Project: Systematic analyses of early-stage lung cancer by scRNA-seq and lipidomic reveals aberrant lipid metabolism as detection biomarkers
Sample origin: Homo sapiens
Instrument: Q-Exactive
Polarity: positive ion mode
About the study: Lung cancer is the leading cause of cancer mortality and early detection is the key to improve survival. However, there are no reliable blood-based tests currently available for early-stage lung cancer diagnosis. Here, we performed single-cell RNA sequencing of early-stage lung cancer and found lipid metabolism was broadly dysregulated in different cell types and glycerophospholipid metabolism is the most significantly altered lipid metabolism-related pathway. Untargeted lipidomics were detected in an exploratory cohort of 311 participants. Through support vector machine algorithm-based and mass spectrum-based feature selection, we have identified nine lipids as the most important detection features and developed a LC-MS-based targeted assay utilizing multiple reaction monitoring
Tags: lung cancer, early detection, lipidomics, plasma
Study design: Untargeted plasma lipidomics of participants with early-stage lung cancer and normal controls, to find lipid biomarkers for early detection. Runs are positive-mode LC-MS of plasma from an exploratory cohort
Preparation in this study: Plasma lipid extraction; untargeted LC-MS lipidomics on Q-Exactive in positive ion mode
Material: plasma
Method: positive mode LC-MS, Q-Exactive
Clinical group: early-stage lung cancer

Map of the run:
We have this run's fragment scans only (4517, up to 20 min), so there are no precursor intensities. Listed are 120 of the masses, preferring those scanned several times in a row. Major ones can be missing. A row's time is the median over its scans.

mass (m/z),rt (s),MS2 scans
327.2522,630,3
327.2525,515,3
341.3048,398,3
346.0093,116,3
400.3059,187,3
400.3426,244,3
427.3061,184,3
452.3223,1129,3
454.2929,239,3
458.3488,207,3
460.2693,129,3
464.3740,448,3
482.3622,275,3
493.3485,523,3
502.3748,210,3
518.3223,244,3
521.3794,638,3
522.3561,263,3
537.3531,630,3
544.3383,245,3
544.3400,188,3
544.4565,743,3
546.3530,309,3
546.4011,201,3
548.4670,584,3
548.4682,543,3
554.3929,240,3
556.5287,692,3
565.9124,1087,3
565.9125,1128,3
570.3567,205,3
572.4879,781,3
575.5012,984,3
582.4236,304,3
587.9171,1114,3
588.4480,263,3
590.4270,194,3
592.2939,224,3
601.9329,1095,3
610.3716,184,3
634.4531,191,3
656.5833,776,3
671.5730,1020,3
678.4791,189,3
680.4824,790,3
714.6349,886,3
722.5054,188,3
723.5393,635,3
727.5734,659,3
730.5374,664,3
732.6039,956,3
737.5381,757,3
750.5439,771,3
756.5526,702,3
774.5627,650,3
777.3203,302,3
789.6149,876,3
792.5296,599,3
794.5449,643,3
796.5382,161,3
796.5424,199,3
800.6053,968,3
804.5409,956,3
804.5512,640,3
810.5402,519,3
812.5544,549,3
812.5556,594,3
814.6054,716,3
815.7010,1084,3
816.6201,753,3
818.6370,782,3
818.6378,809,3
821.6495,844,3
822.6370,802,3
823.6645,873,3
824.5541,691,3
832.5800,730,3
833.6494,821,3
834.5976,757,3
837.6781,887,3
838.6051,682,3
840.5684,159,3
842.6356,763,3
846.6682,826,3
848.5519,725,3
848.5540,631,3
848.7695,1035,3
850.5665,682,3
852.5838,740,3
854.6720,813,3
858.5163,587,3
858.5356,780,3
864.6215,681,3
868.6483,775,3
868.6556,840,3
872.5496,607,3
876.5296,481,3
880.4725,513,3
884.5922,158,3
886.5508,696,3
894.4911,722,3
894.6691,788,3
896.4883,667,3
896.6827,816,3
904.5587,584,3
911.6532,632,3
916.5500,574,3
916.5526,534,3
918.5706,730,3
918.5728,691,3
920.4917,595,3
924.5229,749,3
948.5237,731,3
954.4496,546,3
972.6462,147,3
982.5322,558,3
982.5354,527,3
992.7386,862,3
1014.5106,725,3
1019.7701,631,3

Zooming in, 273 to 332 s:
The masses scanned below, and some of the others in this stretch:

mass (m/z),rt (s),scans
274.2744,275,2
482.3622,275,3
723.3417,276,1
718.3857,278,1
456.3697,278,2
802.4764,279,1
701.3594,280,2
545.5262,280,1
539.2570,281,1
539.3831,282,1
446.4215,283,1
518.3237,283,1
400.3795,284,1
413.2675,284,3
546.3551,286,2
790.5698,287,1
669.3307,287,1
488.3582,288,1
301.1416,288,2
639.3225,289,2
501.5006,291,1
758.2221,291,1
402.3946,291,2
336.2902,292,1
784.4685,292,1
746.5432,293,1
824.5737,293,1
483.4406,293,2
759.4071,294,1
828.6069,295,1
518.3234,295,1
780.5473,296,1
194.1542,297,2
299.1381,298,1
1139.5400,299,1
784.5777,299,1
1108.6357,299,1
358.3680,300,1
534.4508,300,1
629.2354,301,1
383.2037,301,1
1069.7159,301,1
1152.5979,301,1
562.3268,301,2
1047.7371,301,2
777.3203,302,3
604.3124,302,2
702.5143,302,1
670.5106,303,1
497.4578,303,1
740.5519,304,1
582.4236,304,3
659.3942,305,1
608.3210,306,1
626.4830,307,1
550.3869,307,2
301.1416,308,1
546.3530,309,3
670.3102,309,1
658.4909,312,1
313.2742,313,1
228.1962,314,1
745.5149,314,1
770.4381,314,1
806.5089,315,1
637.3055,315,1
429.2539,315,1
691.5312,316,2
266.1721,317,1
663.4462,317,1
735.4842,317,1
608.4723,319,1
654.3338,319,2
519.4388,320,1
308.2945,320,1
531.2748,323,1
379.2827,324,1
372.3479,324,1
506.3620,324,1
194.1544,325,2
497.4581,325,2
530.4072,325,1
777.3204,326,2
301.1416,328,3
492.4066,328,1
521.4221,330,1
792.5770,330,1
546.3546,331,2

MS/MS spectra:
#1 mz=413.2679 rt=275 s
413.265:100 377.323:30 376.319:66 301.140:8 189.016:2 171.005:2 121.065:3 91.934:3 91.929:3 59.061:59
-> Ion formula probably C24H38NaO4+. A better scan would help confirm this. Much of the strong signal is not assigned to this ion.

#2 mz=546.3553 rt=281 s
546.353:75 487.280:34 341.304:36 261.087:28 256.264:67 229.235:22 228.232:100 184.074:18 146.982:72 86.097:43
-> Likely the lipid LPC 18:0 (C26H54NO7P, [M+Na]+).
Peak assignments: m/z 546.353 C26H54NNaO7P+ precursor | m/z 487.280 C23H45NaO7P+ (C3H9N lost) | m/z 341.304 C21H41O3+ | m/z 256.264 C16H34NO+ | m/z 228.232 C14H30NO+ | m/z 146.982 C2H5NaO4P+ | m/z 86.097 C5H12N+

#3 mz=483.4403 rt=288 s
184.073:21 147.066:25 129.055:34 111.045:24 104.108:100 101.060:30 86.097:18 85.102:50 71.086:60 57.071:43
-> Low-mass fragments fit 104.108 C5H14NO+, 86.097 C5H12N+, 85.102 C6H13+, 71.086 C5H11+, 57.071 C4H9+. No confident formula. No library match.

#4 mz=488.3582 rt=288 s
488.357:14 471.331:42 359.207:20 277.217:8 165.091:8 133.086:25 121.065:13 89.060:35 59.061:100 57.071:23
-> Ion formula C26H50NO7+; adduct and structure open. Class: Benzene and substituted derivatives.
Peak assignments: m/z 488.357 C26H50NO7+ precursor | m/z 471.331 C26H47O7+ (NH3 lost) | m/z 359.207 C18H31O7+ (C8H19N lost) | m/z 165.091 C10H13O2+ | m/z 121.065 C8H9O+ | m/z 57.071 C4H9+

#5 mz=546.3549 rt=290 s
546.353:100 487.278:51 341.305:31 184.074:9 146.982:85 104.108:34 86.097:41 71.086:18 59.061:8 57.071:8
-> Ion C26H54NNaO7P+, likely [M+Na]+ of C26H54NO7P; structure open. Class: Glycerophospholipids.
Peak assignments: m/z 546.353 C26H54NNaO7P+ precursor | m/z 487.278 C23H45NaO7P+ (C3H9N lost) | m/z 341.305 C21H41O3+ | m/z 146.982 C2H5NaO4P+ | m/z 104.108 C5H14NO+ | m/z 86.097 C5H12N+ | m/z 71.086 C5H11+ | m/z 57.071 C4H9+

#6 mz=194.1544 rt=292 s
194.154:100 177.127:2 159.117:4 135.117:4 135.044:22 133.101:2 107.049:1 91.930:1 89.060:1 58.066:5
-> Ion C12H20NO+, likely [M+H]+ of C12H19NO; structure open.

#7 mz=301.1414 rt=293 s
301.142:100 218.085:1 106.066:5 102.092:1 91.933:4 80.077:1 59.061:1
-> Low-mass fragments fit 106.066 C7H8N+, 59.061 C2H7N2+. No confident formula. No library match.

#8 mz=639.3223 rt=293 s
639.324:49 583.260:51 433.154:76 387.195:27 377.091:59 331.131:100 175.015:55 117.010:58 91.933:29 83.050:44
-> Losses from the precursor: C4H8 to 583.260. No confident formula. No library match.

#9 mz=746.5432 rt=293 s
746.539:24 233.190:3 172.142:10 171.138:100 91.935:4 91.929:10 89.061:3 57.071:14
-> Low-mass fragments fit 57.071 C4H9+. Tentative formulas, best first: C40H76NO11+, score 0.13. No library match.

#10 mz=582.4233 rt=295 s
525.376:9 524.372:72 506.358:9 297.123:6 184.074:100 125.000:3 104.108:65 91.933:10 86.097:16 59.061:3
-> Low-mass fragments fit 104.108 C5H14NO+, 86.097 C5H12N+. No confident formula. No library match.

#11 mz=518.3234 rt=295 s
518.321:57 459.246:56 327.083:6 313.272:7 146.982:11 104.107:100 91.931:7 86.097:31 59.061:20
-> [M+Na]+ of LPC 16:0, C24H50NO7P; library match, given at the level the spectrum supports. Compound class: lysophosphatidylcholine.
Peak assignments: m/z 518.321 C24H50NNaO7P+ precursor | m/z 459.246 C21H41NaO7P+ (C3H9N lost) | m/z 146.982 C2H5NaO4P+ | m/z 104.107 C5H14NO+ | m/z 86.097 C5H12N+

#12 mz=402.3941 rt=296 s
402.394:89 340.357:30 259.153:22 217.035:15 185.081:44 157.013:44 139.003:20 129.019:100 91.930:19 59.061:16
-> Low-mass fragments fit 59.061 C2H7N2+. No confident formula. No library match.

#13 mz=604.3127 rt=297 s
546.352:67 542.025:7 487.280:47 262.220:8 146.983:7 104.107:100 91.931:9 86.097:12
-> Low-mass fragments fit 104.107 C5H14NO+, 86.097 C5H12N+. No confident formula. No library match.

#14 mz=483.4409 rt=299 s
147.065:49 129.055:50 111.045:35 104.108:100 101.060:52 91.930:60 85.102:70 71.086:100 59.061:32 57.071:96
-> Ion formula probably C30H59O4+. A better scan would help confirm this.
Peak assignments: m/z 147.065 C6H11O4+ | m/z 129.055 C6H9O3+ | m/z 111.045 C6H7O2+ | m/z 101.060 C5H9O2+ | m/z 85.102 C6H13+ | m/z 71.086 C5H11+ | m/z 57.071 C4H9+

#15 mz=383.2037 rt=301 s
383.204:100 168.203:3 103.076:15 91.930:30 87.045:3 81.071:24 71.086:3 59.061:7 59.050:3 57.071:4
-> Ion formula C18H32NaO7+; adduct and structure open. Class: Carboxylic acids and derivatives. This ion alone may not settle the call.
Peak assignments: m/z 383.204 C18H32NaO7+ precursor | m/z 103.076 C5H11O2+ | m/z 87.045 C4H7O2+ | m/z 81.071 C6H9+ | m/z 71.086 C5H11+ | m/z 59.050 C3H7O+ | m/z 57.071 C4H9+

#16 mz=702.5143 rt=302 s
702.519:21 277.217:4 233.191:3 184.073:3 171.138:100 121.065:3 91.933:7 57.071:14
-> Low-mass fragments fit 57.071 C4H9+. Tentative formulas, best first: C38H72NO10+, score 0.24. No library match.

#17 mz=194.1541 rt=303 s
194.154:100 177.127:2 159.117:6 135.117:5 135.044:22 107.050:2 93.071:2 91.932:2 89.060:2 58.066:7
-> Ion C12H20NO+, likely [M+H]+ of C12H19NO; structure open.

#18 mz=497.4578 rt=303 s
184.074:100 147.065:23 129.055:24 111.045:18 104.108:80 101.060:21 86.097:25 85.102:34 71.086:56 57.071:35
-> Low-mass fragments fit 104.108 C5H14NO+, 86.097 C5H12N+, 85.102 C6H13+, 71.086 C5H11+, 57.071 C4H9+. No confident formula. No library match.

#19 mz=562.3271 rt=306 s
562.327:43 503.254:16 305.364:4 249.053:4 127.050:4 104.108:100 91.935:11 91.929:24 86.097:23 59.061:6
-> A weak lead: LPC 18:0, C26H54NO7P, [M+K]+.
Peak assignments: m/z 562.327 C26H54KNO7P+ precursor | m/z 503.254 C23H45KO7P+ (C3H9N lost) | m/z 104.108 C5H14NO+ | m/z 86.097 C5H12N+

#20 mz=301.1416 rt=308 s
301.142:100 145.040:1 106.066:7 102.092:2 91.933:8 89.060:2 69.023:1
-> Low-mass fragments fit 106.066 C7H8N+, 89.060 C4H9O2+. No confident formula. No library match.

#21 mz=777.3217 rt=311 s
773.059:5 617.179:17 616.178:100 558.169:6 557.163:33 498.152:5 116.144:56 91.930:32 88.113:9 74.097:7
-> Low-mass fragments fit 116.144 C7H18N+, 88.113 C5H14N+, 74.097 C4H12N+. No confident formula. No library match.

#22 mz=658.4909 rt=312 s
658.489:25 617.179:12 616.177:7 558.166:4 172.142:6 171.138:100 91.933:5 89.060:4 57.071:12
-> Low-mass fragments fit 57.071 C4H9+. Tentative formulas, best first: C36H68NO9+, score 0.18. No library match.

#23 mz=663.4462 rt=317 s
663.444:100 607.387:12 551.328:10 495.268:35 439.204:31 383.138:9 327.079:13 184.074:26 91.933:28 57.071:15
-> Losses from the precursor: C4H8 to 607.387. Low-mass fragments fit 57.071 C4H9+. No confident formula. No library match.

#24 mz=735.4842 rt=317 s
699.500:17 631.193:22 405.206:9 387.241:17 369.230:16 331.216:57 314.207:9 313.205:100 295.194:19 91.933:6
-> Tentative formulas, best first: C45H67O8+, score 0.13. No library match.

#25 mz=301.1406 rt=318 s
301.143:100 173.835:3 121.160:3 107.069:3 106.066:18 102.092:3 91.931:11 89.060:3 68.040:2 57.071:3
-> Low-mass fragments fit 106.066 C7H8N+, 89.060 C4H9O2+, 57.071 C4H9+. No confident formula. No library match.

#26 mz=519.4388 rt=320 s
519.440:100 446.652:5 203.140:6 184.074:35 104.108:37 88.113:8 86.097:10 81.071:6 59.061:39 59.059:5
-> Low-mass fragments fit 104.108 C5H14NO+, 88.113 C5H14N+, 86.097 C5H12N+, 81.071 C6H9+, 59.061 C2H7N2+. No confident formula. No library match.

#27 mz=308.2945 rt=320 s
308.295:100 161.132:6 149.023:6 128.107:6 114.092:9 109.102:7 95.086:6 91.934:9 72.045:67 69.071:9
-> A weak lead: FA 18:2 amide of dimethylamine, C20H37NO, [M+H]+.
Peak assignments: m/z 308.295 C20H38NO+ precursor | m/z 161.132 C12H17+ | m/z 128.107 C7H14NO+ (C13H24 lost) | m/z 114.092 C6H12NO+ (C14H26 lost) | m/z 109.102 C8H13+ (C12H25NO lost) | m/z 95.086 C7H11+ | m/z 72.045 C3H6NO+ | m/z 69.071 C5H9+

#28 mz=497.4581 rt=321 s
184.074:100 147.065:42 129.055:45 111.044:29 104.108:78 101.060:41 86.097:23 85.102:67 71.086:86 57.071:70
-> Low-mass fragments fit 104.108 C5H14NO+, 86.097 C5H12N+, 85.102 C6H13+, 71.086 C5H11+, 57.071 C4H9+. No confident formula. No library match.

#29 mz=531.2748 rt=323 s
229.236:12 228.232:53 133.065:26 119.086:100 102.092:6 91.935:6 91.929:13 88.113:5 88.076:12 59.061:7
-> Low-mass fragments fit 88.113 C5H14N+, 88.076 C4H10NO+, 59.061 C2H7N2+. No confident formula. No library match.

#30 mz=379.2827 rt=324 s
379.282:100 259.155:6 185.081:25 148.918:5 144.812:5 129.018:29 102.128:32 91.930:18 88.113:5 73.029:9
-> Ion formula probably C23H39O4+. May be an in-source fragment.

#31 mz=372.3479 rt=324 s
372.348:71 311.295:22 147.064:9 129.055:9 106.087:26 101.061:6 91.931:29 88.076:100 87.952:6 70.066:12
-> Ion formula probably C22H46NO3+.
Peak assignments: m/z 372.348 C22H46NO3+ precursor | m/z 311.295 C20H39O2+ (C2H7NO lost) | m/z 129.055 C6H9O3+ | m/z 106.087 C4H12NO2+ | m/z 101.061 C5H9O2+ | m/z 88.076 C4H10NO+ | m/z 70.066 C4H8N+
Ranked candidates for C22H45NO3 [M+H]+: N,N-bis(2-hydroxyethyl)octadecanamide, CCCCCCCCCCCCCCCCCC(=O)N(CCO)CCO (0.14) | 2-(2-hydroxyethylamino)ethyl octadecanoate, CCCCCCCCCCCCCCCCCC(=O)OCCNCCO (0.04) | other (0.82)

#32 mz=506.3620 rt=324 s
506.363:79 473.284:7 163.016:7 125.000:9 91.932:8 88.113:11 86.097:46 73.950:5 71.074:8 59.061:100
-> Ion formula probably C26H53NO6P+. A better scan would help confirm this.

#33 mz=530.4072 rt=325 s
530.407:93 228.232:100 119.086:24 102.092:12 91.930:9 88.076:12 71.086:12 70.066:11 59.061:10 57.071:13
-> Low-mass fragments fit 88.076 C4H10NO+, 71.086 C5H11+, 70.066 C4H8N+, 59.061 C2H7N2+, 57.071 C4H9+. Tentative formulas, best first: C29H56NO7+, score 0.22. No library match.

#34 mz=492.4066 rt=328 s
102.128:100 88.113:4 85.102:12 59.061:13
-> Ion formula probably C30H54NO4+.
Peak assignments: m/z 102.128 C6H16N+ | m/z 88.113 C5H14N+ | m/z 85.102 C6H13+

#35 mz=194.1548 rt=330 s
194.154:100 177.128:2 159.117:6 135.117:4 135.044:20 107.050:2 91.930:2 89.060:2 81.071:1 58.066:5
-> Ion C12H20NO+, likely [M+H]+ of C12H19NO; structure open.

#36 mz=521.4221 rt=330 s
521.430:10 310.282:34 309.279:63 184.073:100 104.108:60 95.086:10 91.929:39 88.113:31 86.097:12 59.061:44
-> Low-mass fragments fit 104.108 C5H14NO+, 95.086 C7H11+, 88.113 C5H14N+, 86.097 C5H12N+, 59.061 C2H7N2+. No confident formula. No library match.

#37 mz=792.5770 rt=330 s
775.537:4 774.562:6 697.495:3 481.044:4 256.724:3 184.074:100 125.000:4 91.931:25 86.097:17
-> Likely the lipid PC 34:1;O2 (C42H82NO10P, [M+H]+).
Peak assignments: m/z 774.562 C42H81NO9P+ (H2O lost) | m/z 184.074 C5H15NO4P+ | m/z 125.000 C2H6O4P+ | m/z 86.097 C5H12N+

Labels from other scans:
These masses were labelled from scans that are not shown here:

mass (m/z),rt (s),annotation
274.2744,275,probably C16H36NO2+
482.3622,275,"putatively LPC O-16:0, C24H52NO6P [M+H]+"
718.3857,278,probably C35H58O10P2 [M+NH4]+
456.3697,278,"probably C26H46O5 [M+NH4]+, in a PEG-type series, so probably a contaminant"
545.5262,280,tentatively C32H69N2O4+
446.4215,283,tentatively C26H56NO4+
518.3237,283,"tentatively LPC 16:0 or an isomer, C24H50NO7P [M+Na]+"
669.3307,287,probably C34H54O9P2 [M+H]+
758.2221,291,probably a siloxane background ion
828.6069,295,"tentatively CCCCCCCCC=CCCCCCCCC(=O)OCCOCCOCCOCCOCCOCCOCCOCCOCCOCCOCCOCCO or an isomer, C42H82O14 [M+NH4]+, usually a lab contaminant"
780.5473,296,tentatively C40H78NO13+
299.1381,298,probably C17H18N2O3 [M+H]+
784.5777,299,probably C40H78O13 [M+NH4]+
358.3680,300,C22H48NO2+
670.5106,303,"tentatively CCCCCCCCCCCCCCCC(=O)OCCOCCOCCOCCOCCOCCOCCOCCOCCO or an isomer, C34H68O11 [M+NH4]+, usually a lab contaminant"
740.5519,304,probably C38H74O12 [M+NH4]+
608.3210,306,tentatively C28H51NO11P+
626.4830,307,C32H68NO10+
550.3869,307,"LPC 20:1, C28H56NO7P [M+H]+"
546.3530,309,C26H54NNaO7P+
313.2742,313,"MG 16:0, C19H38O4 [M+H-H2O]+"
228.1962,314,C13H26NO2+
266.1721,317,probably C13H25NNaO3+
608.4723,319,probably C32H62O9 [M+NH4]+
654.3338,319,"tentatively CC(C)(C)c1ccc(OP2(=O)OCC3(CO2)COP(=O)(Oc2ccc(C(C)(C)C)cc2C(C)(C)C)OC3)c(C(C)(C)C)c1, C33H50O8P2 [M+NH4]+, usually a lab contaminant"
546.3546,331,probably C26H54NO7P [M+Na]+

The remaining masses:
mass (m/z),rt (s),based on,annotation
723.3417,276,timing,probably [M+Na]+ of the molecule that gives 718.3857 (C35H58O10P2)
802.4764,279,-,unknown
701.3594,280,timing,probably [M+H]+ of the molecule that gives 718.3857 (C35H58O10P2)
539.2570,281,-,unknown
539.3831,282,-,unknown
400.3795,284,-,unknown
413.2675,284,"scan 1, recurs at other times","tentatively C24H38NaO4+ (the spectrum may be mixed) (perhaps background, or a peak's tail)"
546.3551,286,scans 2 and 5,"likely LPC 18:0, C26H54NO7P [M+Na]+"
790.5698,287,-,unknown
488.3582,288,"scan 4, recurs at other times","C26H50NO7+ (perhaps background, or a peak's tail)"
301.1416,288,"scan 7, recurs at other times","unknown (perhaps background, or a peak's tail)"
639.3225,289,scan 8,unknown
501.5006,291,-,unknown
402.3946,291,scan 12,unknown
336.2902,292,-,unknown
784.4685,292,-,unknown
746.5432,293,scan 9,unknown
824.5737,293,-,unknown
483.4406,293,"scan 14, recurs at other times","tentatively C30H59O4+ (perhaps background, or a peak's tail)"
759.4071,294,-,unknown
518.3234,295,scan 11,"putatively LPC 16:0, C24H50NO7P [M+Na]+"
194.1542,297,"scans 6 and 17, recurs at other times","probably C12H19NO [M+H]+ (perhaps background, or a peak's tail)"
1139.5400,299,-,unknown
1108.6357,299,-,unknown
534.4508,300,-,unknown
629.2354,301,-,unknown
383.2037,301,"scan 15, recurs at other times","probably C18H32NaO7+ (perhaps background, or a peak's tail)"
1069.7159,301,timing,probably [2M+Na]+ of the molecule that gives 562.3268 (tentatively LPC 18:0)
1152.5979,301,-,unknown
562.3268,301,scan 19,"tentatively LPC 18:0, C26H54NO7P [M+K]+"
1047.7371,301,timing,probably [2M+H]+ of the molecule that gives 562.3268 (tentatively LPC 18:0)
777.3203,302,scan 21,unknown
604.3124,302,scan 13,unknown
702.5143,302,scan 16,unknown
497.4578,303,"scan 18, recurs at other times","unknown (perhaps background, or a peak's tail)"
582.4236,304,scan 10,unknown
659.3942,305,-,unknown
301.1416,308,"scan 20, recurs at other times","unknown (perhaps background, or a peak's tail)"
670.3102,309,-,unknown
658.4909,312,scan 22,unknown
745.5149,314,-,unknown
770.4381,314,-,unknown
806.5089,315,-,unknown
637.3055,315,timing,"probably [M+H]+ of the molecule that gives 654.3338 (C33H50O8P2), usually a lab contaminant"
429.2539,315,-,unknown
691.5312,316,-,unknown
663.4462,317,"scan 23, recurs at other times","unknown (perhaps background, or a peak's tail)"
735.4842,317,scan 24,unknown
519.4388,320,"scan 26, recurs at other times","unknown (perhaps background, or a peak's tail)"
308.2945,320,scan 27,"tentatively FA 18:2 amide of dimethylamine, C20H37NO [M+H]+"
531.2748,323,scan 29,unknown
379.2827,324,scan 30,tentatively C23H39O4+
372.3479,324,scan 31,tentatively C22H46NO3+
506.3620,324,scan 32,tentatively C26H53NO6P+
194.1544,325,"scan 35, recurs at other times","probably C12H19NO [M+H]+ (perhaps background, or a peak's tail)"
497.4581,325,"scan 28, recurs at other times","unknown (perhaps background, or a peak's tail)"
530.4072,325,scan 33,unknown
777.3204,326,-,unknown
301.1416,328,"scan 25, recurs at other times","unknown (perhaps background, or a peak's tail)"
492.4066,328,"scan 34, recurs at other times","tentatively C30H54NO4+ (perhaps background, or a peak's tail)"
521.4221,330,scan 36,unknown
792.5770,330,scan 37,"likely PC 34:1;O2, C42H82NO10P [M+H]+"

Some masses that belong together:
- At 278 s, 3 masses probably come from one molecule, C35H58O10P2: 718.3857 [M+NH4]+, 701.3594 [M+H]+ and 723.3417 [M+Na]+.
- At 301 s, 3 masses probably come from one molecule, tentatively LPC 18:0 (C26H54NO7P): 562.3268 [M+K]+, 1047.7371 [2M+H]+ and 1069.7159 [2M+Na]+.
- At 319 s, 2 masses probably come from one molecule, tentatively CC(C)(C)c1ccc(OP2(=O)OCC3(CO2)COP(=O)(Oc2ccc(C(C)(C)C)cc2C(C)(C)C)OC3)c(C(C)(C)C)c1 (C33H50O8P2), usually a lab contaminant: 654.3338 [M+NH4]+ and 637.3055 [M+H]+.